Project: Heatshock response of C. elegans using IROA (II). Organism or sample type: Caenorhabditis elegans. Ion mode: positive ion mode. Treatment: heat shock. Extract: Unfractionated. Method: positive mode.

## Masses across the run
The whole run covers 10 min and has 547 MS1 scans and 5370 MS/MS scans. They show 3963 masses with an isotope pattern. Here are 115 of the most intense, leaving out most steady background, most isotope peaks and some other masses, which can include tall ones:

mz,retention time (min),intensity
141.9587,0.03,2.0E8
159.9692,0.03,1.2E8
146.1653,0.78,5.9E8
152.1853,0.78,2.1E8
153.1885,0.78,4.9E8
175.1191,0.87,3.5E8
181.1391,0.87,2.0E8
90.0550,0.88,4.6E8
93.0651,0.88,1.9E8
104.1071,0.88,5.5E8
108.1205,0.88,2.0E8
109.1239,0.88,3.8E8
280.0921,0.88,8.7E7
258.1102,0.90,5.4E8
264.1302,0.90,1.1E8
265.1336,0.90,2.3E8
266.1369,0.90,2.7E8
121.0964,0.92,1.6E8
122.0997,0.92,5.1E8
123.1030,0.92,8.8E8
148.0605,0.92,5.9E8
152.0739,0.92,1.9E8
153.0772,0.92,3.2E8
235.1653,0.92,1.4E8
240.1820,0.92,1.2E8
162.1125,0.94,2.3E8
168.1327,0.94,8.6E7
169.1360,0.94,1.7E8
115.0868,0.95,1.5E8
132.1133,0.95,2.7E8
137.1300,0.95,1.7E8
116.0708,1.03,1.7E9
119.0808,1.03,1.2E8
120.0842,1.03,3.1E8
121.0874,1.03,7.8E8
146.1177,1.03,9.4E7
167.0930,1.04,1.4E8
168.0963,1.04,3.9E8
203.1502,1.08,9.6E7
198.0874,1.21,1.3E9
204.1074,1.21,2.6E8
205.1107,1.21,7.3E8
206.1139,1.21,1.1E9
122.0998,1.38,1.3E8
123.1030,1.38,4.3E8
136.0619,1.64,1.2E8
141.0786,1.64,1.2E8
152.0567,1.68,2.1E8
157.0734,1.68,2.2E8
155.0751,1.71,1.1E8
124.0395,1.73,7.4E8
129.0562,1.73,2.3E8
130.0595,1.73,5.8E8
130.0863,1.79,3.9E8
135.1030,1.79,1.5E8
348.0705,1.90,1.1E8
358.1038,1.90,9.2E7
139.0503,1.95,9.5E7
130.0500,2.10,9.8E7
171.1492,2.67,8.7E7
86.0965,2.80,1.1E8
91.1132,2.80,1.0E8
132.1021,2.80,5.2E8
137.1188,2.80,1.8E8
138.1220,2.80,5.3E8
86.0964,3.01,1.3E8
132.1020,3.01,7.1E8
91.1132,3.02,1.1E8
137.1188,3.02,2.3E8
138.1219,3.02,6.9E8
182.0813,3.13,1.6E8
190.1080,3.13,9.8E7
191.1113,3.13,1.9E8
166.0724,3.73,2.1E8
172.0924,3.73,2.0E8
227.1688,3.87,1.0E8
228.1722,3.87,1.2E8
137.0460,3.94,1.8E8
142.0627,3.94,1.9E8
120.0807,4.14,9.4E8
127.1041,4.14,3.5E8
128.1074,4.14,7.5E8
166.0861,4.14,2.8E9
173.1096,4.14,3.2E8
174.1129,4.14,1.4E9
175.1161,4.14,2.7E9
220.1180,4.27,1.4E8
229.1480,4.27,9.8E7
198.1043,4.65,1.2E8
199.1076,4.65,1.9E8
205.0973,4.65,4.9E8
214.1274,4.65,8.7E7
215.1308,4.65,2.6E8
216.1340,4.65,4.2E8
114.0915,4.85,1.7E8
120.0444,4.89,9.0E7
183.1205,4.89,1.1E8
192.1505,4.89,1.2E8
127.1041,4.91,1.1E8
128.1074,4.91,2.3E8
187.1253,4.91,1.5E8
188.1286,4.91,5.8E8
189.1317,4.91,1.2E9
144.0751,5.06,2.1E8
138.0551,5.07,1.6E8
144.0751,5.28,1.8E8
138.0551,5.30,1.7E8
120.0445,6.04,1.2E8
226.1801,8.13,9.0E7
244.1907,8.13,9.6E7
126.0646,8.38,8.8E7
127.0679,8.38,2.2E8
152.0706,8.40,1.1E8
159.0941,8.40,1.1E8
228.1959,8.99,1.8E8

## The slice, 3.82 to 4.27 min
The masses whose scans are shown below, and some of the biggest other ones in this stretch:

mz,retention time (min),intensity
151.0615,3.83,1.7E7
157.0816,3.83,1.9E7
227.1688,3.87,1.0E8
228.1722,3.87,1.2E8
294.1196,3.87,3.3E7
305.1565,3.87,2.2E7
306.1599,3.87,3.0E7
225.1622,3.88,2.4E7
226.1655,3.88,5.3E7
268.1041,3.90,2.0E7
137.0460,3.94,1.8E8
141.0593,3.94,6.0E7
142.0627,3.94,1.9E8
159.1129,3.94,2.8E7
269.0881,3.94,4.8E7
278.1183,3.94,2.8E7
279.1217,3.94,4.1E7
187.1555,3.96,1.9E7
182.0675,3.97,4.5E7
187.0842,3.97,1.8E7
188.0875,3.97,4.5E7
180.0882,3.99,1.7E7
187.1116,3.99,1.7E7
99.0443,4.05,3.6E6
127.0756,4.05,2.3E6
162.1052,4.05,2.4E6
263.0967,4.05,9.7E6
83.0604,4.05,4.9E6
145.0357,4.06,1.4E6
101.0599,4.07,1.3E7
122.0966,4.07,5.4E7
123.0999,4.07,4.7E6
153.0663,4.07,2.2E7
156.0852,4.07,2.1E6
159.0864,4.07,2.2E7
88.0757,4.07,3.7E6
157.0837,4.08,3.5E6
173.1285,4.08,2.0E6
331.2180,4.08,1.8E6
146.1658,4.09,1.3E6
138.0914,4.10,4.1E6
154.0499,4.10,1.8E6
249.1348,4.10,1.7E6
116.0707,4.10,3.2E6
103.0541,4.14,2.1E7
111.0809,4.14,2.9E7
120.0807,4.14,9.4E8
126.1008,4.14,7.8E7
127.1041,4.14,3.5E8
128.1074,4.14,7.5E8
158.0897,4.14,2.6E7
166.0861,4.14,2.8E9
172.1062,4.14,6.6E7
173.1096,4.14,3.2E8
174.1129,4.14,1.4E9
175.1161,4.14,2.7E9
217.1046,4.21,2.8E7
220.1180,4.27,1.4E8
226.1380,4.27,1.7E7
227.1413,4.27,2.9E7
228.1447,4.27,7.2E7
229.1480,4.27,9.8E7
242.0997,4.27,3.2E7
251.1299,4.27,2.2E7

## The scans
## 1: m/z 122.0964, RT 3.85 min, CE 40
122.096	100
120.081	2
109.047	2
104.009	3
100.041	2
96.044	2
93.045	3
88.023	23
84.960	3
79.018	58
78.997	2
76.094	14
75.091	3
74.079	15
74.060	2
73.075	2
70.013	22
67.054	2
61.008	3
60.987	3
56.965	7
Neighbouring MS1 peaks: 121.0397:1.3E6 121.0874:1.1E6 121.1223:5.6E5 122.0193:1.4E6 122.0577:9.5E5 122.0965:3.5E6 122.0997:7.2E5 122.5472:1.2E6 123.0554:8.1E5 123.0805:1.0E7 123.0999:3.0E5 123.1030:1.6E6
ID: Best ion formula, uncertain: C8H12N+. This spectrum alone may not be enough to confirm it. The spectrum may be mixed.

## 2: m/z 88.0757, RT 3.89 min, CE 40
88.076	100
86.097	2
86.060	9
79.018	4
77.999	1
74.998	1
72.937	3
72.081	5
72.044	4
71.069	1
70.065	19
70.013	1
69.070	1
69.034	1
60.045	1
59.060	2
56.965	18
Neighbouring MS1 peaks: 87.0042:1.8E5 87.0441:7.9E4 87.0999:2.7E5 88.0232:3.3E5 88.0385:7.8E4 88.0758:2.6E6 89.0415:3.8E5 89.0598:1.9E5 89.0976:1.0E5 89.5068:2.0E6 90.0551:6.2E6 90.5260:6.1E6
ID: Likely formula C4H9NO ([M+H]+, ion C4H10NO+).

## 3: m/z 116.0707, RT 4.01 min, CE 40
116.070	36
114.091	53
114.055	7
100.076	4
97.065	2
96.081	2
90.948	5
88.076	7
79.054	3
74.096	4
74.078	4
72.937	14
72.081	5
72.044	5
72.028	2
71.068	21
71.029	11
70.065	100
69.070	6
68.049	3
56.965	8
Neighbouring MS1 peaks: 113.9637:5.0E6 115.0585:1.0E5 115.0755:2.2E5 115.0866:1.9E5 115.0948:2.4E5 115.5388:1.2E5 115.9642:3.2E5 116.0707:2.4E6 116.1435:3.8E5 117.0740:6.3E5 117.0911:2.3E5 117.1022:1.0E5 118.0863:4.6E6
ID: Losses from the precursor: CH2O2 to 70.065. Small ions: 114.055 C5H8NO2+, 88.076 C4H10NO+, 72.081 C4H10N+, 70.065 C4H8N+, 69.070 C5H9+. Commonly read as 70.065 (proline immonium), though other structures fit. Formula: undetermined. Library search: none.

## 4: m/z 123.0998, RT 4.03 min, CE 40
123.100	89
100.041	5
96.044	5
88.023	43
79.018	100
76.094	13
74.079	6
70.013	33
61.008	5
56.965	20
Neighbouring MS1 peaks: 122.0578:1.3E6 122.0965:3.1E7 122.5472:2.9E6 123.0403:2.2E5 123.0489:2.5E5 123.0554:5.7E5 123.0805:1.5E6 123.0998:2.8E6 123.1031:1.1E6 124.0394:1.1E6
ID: Formula: undetermined. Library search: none. The spectrum may be mixed.

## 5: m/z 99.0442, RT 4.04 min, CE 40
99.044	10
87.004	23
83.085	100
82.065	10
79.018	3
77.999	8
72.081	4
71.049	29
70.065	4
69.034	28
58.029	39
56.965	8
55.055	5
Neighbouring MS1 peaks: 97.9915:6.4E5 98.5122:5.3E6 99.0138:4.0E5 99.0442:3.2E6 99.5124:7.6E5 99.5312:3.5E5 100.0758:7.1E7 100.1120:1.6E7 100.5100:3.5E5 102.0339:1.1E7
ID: Best ion formula, uncertain: C5H7O2+. This spectrum alone may not be enough to confirm it. Some main peaks are unassigned, so the spectrum may be mixed. The spectrum may be mixed.

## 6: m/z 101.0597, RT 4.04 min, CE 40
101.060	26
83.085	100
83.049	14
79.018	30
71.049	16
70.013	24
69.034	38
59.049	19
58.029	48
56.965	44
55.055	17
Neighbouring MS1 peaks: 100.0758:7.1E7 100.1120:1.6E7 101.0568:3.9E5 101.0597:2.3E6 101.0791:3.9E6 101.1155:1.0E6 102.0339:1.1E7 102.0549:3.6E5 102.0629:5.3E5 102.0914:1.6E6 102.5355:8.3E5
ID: Losses from the precursor: CH4O to 69.034. Small ions: 83.049 C5H7O+, 71.049 C4H7O+, 69.034 C4H5O+, 59.049 C3H7O+, 58.029 C2H4NO+, 55.055 C4H7+. Formula: undetermined. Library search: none. The spectrum may be mixed.

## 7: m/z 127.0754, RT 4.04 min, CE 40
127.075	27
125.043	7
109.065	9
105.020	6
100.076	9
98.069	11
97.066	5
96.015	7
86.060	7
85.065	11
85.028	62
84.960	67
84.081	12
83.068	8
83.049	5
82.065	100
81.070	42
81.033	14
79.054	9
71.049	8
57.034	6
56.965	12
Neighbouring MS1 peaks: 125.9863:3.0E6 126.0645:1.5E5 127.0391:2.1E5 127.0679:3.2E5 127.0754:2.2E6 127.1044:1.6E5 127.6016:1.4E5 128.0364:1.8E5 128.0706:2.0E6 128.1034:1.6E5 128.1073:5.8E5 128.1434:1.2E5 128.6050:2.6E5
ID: Losses from the precursor: C2H2O to 85.065, C3H6 to 85.028, CH2O2 to 81.070, C2H6O to 81.033. Small ions: 109.065 C7H9O+, 86.060 C4H8NO+, 85.065 C5H9O+, 85.028 C4H5O2+, 82.065 C5H8N+, 81.070 C6H9+, 81.033 C5H5O+, 79.054 C6H7+, 71.049 C4H7O+, 57.034 C3H5O+. Formula: undetermined. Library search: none.

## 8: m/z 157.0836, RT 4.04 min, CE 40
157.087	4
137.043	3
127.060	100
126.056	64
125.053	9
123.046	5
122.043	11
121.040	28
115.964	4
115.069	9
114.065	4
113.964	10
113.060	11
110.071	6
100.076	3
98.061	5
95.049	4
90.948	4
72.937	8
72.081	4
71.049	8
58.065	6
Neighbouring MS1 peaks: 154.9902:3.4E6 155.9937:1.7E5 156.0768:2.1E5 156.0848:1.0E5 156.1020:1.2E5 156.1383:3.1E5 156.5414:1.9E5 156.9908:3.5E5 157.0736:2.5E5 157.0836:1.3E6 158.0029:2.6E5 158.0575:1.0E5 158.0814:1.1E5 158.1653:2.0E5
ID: Composition C6H14NaO3+; not identified further. This ion alone may not settle the call. Some main peaks are unassigned, so the spectrum may be mixed.

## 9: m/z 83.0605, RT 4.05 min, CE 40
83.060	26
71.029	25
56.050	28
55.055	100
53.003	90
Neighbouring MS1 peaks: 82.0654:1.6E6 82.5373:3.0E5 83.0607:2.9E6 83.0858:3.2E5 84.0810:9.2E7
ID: Likely formula C4H6N2 ([M+H]+, ion C4H7N2+).

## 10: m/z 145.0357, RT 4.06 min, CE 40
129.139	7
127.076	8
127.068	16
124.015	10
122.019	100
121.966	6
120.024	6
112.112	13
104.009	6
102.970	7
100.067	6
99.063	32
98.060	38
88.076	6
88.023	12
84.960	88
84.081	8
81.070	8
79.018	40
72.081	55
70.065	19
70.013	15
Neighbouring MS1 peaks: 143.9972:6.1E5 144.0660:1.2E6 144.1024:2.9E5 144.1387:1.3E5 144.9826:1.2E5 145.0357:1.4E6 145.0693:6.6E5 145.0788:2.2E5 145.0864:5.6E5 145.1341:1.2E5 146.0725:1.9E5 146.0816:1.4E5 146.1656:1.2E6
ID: Small ions: 79.018 C5H3O+. Formula: undetermined. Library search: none. The spectrum may be mixed.

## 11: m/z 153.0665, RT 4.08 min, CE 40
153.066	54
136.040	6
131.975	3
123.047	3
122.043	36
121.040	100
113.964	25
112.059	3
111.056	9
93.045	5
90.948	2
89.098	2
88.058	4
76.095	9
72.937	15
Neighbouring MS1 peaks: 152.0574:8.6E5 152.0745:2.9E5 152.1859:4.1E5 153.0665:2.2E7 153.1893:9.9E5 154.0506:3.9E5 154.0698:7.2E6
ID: Losses from the precursor: CH4O to 121.040. Small ions: 111.056 C5H7N2O+, 93.045 C5H5N2+. Formula: undetermined. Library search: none.

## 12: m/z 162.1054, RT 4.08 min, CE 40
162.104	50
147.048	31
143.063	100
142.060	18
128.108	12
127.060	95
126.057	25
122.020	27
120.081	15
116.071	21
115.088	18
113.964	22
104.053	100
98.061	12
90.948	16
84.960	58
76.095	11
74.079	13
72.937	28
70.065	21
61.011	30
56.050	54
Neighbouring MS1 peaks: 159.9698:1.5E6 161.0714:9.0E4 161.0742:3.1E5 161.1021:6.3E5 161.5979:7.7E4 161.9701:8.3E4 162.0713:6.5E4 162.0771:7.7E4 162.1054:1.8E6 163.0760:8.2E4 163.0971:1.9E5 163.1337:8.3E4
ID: Small ions: 70.065 C4H8N+. Commonly read as 70.065 (proline immonium), though other structures fit. Formula: undetermined. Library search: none.

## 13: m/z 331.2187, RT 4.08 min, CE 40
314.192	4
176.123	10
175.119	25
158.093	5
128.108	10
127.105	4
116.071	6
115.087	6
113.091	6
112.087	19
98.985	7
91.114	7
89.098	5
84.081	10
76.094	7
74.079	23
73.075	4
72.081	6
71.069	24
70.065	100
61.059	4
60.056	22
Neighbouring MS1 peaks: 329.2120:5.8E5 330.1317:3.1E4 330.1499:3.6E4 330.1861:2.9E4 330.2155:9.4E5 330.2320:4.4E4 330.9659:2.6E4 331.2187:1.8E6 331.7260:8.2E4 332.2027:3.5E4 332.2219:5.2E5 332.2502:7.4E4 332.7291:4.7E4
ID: Small ions: 116.071 C5H10NO2+, 112.087 C5H10N3+, 84.081 C5H10N+, 72.081 C4H10N+, 70.065 C4H8N+. Commonly read as 70.065 (proline immonium), though other structures fit. Formula: undetermined. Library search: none.

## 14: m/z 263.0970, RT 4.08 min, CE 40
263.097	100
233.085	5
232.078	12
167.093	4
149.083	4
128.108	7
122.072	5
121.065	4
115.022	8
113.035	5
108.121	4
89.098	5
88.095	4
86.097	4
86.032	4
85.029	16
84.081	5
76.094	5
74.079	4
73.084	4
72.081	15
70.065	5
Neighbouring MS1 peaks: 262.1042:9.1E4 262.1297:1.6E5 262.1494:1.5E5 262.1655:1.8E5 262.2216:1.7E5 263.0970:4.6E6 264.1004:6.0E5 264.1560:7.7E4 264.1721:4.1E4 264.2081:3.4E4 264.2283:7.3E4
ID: Small ions: 149.083 C7H9N4+, 122.072 C6H8N3+, 121.065 C8H9O+, 113.035 C4H5N2O2+, 85.029 C4H5O2+, 84.081 C5H10N+, 70.065 C4H8N+. Commonly read as 84.081 (lysine or pipecolate immonium), 70.065 (proline immonium), though other structures fit. Formula: undetermined. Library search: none.

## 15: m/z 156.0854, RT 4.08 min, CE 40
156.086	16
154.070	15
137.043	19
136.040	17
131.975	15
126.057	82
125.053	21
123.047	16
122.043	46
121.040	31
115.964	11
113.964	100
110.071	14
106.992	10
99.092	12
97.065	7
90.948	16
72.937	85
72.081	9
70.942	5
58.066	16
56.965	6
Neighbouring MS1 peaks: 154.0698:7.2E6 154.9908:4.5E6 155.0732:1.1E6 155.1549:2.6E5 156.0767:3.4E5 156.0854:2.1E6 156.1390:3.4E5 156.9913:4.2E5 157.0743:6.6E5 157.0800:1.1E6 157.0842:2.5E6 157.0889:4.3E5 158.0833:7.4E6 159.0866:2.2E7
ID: Small ions: 72.081 C4H10N+, 58.066 C3H8N+. Formula: undetermined. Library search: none.

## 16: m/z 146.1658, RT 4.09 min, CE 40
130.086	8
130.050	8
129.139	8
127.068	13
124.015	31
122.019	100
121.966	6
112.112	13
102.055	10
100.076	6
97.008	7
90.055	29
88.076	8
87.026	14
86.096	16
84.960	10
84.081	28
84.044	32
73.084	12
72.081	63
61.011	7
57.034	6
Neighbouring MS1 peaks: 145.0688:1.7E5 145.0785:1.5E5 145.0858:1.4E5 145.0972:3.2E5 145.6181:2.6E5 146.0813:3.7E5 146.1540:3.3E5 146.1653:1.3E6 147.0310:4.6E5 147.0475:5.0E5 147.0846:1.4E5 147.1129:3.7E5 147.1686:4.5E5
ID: Small ions: 129.139 C7H17N2+, 86.096 C5H12N+, 72.081 C4H10N+. Commonly read as 86.096 (leucine or isoleucine immonium), though other structures fit. Formula: undetermined. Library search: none. The spectrum may be mixed.

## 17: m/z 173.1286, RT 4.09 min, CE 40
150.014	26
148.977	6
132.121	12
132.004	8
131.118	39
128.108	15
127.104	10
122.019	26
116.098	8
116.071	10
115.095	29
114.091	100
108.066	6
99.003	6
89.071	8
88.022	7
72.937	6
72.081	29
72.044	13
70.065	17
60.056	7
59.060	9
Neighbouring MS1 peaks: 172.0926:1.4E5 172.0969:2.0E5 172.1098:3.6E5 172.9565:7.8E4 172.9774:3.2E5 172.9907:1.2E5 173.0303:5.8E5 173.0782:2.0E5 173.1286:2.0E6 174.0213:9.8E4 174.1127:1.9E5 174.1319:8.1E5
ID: Losses from the precursor: C2H2O to 131.118, CH3NO to 128.108. Small ions: 131.118 C6H15N2O+, 116.071 C5H10NO2+, 114.091 C6H12NO+, 89.071 C3H9N2O+, 72.081 C4H10N+, 72.044 C3H6NO+, 70.065 C4H8N+. Commonly read as 70.065 (proline immonium), though other structures fit. Formula: undetermined. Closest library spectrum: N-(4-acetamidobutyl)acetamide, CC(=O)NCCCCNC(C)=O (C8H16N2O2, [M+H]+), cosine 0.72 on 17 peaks; too weak to name it.

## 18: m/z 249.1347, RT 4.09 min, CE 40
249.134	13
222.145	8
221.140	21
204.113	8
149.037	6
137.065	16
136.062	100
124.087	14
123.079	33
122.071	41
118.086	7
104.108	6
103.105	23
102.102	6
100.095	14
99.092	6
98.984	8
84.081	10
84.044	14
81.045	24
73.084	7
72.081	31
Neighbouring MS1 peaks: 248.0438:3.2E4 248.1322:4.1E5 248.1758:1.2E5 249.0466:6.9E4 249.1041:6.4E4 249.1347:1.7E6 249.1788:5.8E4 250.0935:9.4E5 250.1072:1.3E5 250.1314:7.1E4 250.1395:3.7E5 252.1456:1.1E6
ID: Losses from the precursor: CO to 221.140. Small ions: 124.087 C6H10N3+, 122.071 C6H8N3+, 118.086 C5H12NO2+, 99.092 C5H11N2+, 84.081 C5H10N+, 84.044 C4H6NO+, 81.045 C4H5N2+, 72.081 C4H10N+. Formula: undetermined. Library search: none.

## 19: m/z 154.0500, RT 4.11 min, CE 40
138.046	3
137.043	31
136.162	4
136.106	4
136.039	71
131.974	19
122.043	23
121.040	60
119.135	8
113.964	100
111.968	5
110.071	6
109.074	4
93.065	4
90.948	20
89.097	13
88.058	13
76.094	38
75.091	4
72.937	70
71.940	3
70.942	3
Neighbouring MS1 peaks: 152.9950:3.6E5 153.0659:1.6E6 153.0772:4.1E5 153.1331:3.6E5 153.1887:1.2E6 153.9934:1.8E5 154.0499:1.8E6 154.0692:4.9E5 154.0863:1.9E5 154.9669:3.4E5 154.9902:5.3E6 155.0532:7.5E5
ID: Losses from the precursor: H2O to 136.039. Formula: undetermined. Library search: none.

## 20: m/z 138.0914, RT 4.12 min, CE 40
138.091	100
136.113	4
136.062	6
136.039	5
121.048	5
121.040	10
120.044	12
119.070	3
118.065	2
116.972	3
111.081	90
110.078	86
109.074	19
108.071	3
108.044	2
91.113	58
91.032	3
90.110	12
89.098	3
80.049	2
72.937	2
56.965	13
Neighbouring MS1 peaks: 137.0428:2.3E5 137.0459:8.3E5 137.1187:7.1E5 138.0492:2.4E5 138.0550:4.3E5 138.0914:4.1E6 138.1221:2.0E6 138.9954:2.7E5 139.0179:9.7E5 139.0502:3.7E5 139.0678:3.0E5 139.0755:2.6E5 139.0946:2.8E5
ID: Best ion formula, uncertain: C8H12NO+.

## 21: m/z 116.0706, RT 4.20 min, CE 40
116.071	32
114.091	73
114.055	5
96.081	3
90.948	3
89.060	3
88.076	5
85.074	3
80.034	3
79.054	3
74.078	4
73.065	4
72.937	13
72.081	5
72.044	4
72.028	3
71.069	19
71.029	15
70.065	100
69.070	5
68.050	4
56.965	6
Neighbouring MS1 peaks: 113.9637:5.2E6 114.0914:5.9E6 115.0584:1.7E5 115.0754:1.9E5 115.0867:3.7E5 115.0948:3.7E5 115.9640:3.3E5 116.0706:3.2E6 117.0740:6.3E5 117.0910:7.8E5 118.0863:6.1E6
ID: Losses from the precursor: CH2O2 to 70.065. Small ions: 114.055 C5H8NO2+, 70.065 C4H8N+. Commonly read as 70.065 (proline immonium), though other structures fit. Formula: undetermined. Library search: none.

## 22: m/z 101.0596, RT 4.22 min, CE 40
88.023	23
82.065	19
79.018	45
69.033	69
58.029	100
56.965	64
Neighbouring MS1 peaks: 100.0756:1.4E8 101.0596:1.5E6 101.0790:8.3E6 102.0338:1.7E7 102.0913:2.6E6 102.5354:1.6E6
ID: Composition C5H9O2+; not identified further. A better scan would help confirm this. The spectrum may be mixed.

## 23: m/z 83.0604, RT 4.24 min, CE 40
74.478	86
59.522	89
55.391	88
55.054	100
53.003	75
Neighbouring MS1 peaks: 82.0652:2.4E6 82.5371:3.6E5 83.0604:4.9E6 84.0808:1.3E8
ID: Composition C4H7N2+; not identified further. Some main peaks are unassigned, so the spectrum may be mixed.

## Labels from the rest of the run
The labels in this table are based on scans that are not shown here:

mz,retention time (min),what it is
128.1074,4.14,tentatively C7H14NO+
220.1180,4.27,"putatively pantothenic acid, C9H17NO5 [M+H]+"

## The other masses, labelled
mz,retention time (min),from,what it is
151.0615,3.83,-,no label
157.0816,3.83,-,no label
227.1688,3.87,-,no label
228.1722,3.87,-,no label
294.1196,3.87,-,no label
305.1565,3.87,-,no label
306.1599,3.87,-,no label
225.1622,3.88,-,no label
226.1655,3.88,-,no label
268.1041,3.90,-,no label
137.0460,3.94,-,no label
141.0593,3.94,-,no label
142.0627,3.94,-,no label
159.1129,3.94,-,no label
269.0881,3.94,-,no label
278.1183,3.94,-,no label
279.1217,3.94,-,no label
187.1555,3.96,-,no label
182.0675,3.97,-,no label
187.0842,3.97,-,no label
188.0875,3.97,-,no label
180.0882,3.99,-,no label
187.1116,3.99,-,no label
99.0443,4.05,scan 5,tentatively C5H7O2+ (the spectrum may be mixed)
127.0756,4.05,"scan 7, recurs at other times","no label (perhaps background, or a peak's tail)"
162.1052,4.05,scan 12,no label
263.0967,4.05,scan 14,no label
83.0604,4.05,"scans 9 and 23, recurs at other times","probably C4H6N2 [M+H]+ (perhaps background, or a peak's tail)"
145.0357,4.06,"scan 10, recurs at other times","no label (perhaps background, or a peak's tail)"
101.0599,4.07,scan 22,probably C5H9O2+ (the spectrum may be mixed)
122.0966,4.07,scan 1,tentatively C8H12N+ (the spectrum may be mixed)
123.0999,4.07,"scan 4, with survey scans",probably an isotope peak of 122.0966
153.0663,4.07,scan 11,no label
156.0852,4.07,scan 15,no label
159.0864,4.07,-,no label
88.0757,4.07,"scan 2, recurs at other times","probably C4H9NO [M+H]+ (perhaps background, or a peak's tail)"
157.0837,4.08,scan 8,probably C6H14NaO3+ (the spectrum may be mixed)
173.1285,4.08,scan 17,no label
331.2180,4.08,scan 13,no label
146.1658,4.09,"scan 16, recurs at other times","no label (perhaps background, or a peak's tail)"
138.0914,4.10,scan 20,tentatively C8H12NO+
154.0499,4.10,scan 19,no label
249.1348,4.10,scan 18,no label
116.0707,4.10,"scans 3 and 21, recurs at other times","no label (perhaps background, or a peak's tail)"
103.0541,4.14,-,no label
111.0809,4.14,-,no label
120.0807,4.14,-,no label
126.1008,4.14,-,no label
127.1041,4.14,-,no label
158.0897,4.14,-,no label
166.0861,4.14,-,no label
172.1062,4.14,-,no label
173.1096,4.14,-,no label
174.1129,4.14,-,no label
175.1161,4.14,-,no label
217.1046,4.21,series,"likely an ethoxylated polymer, in a series with steps of C2H4O"
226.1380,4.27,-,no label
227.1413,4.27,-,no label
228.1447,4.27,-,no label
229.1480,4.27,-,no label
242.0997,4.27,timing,probably [M+Na]+ of the molecule that gives 220.1180 (putatively pantothenic acid)
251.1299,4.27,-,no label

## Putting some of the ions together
- At 4.27 min, 2 masses probably come from one molecule, putatively pantothenic acid (C9H17NO5): 220.1180 [M+H]+ and 242.0997 [M+Na]+.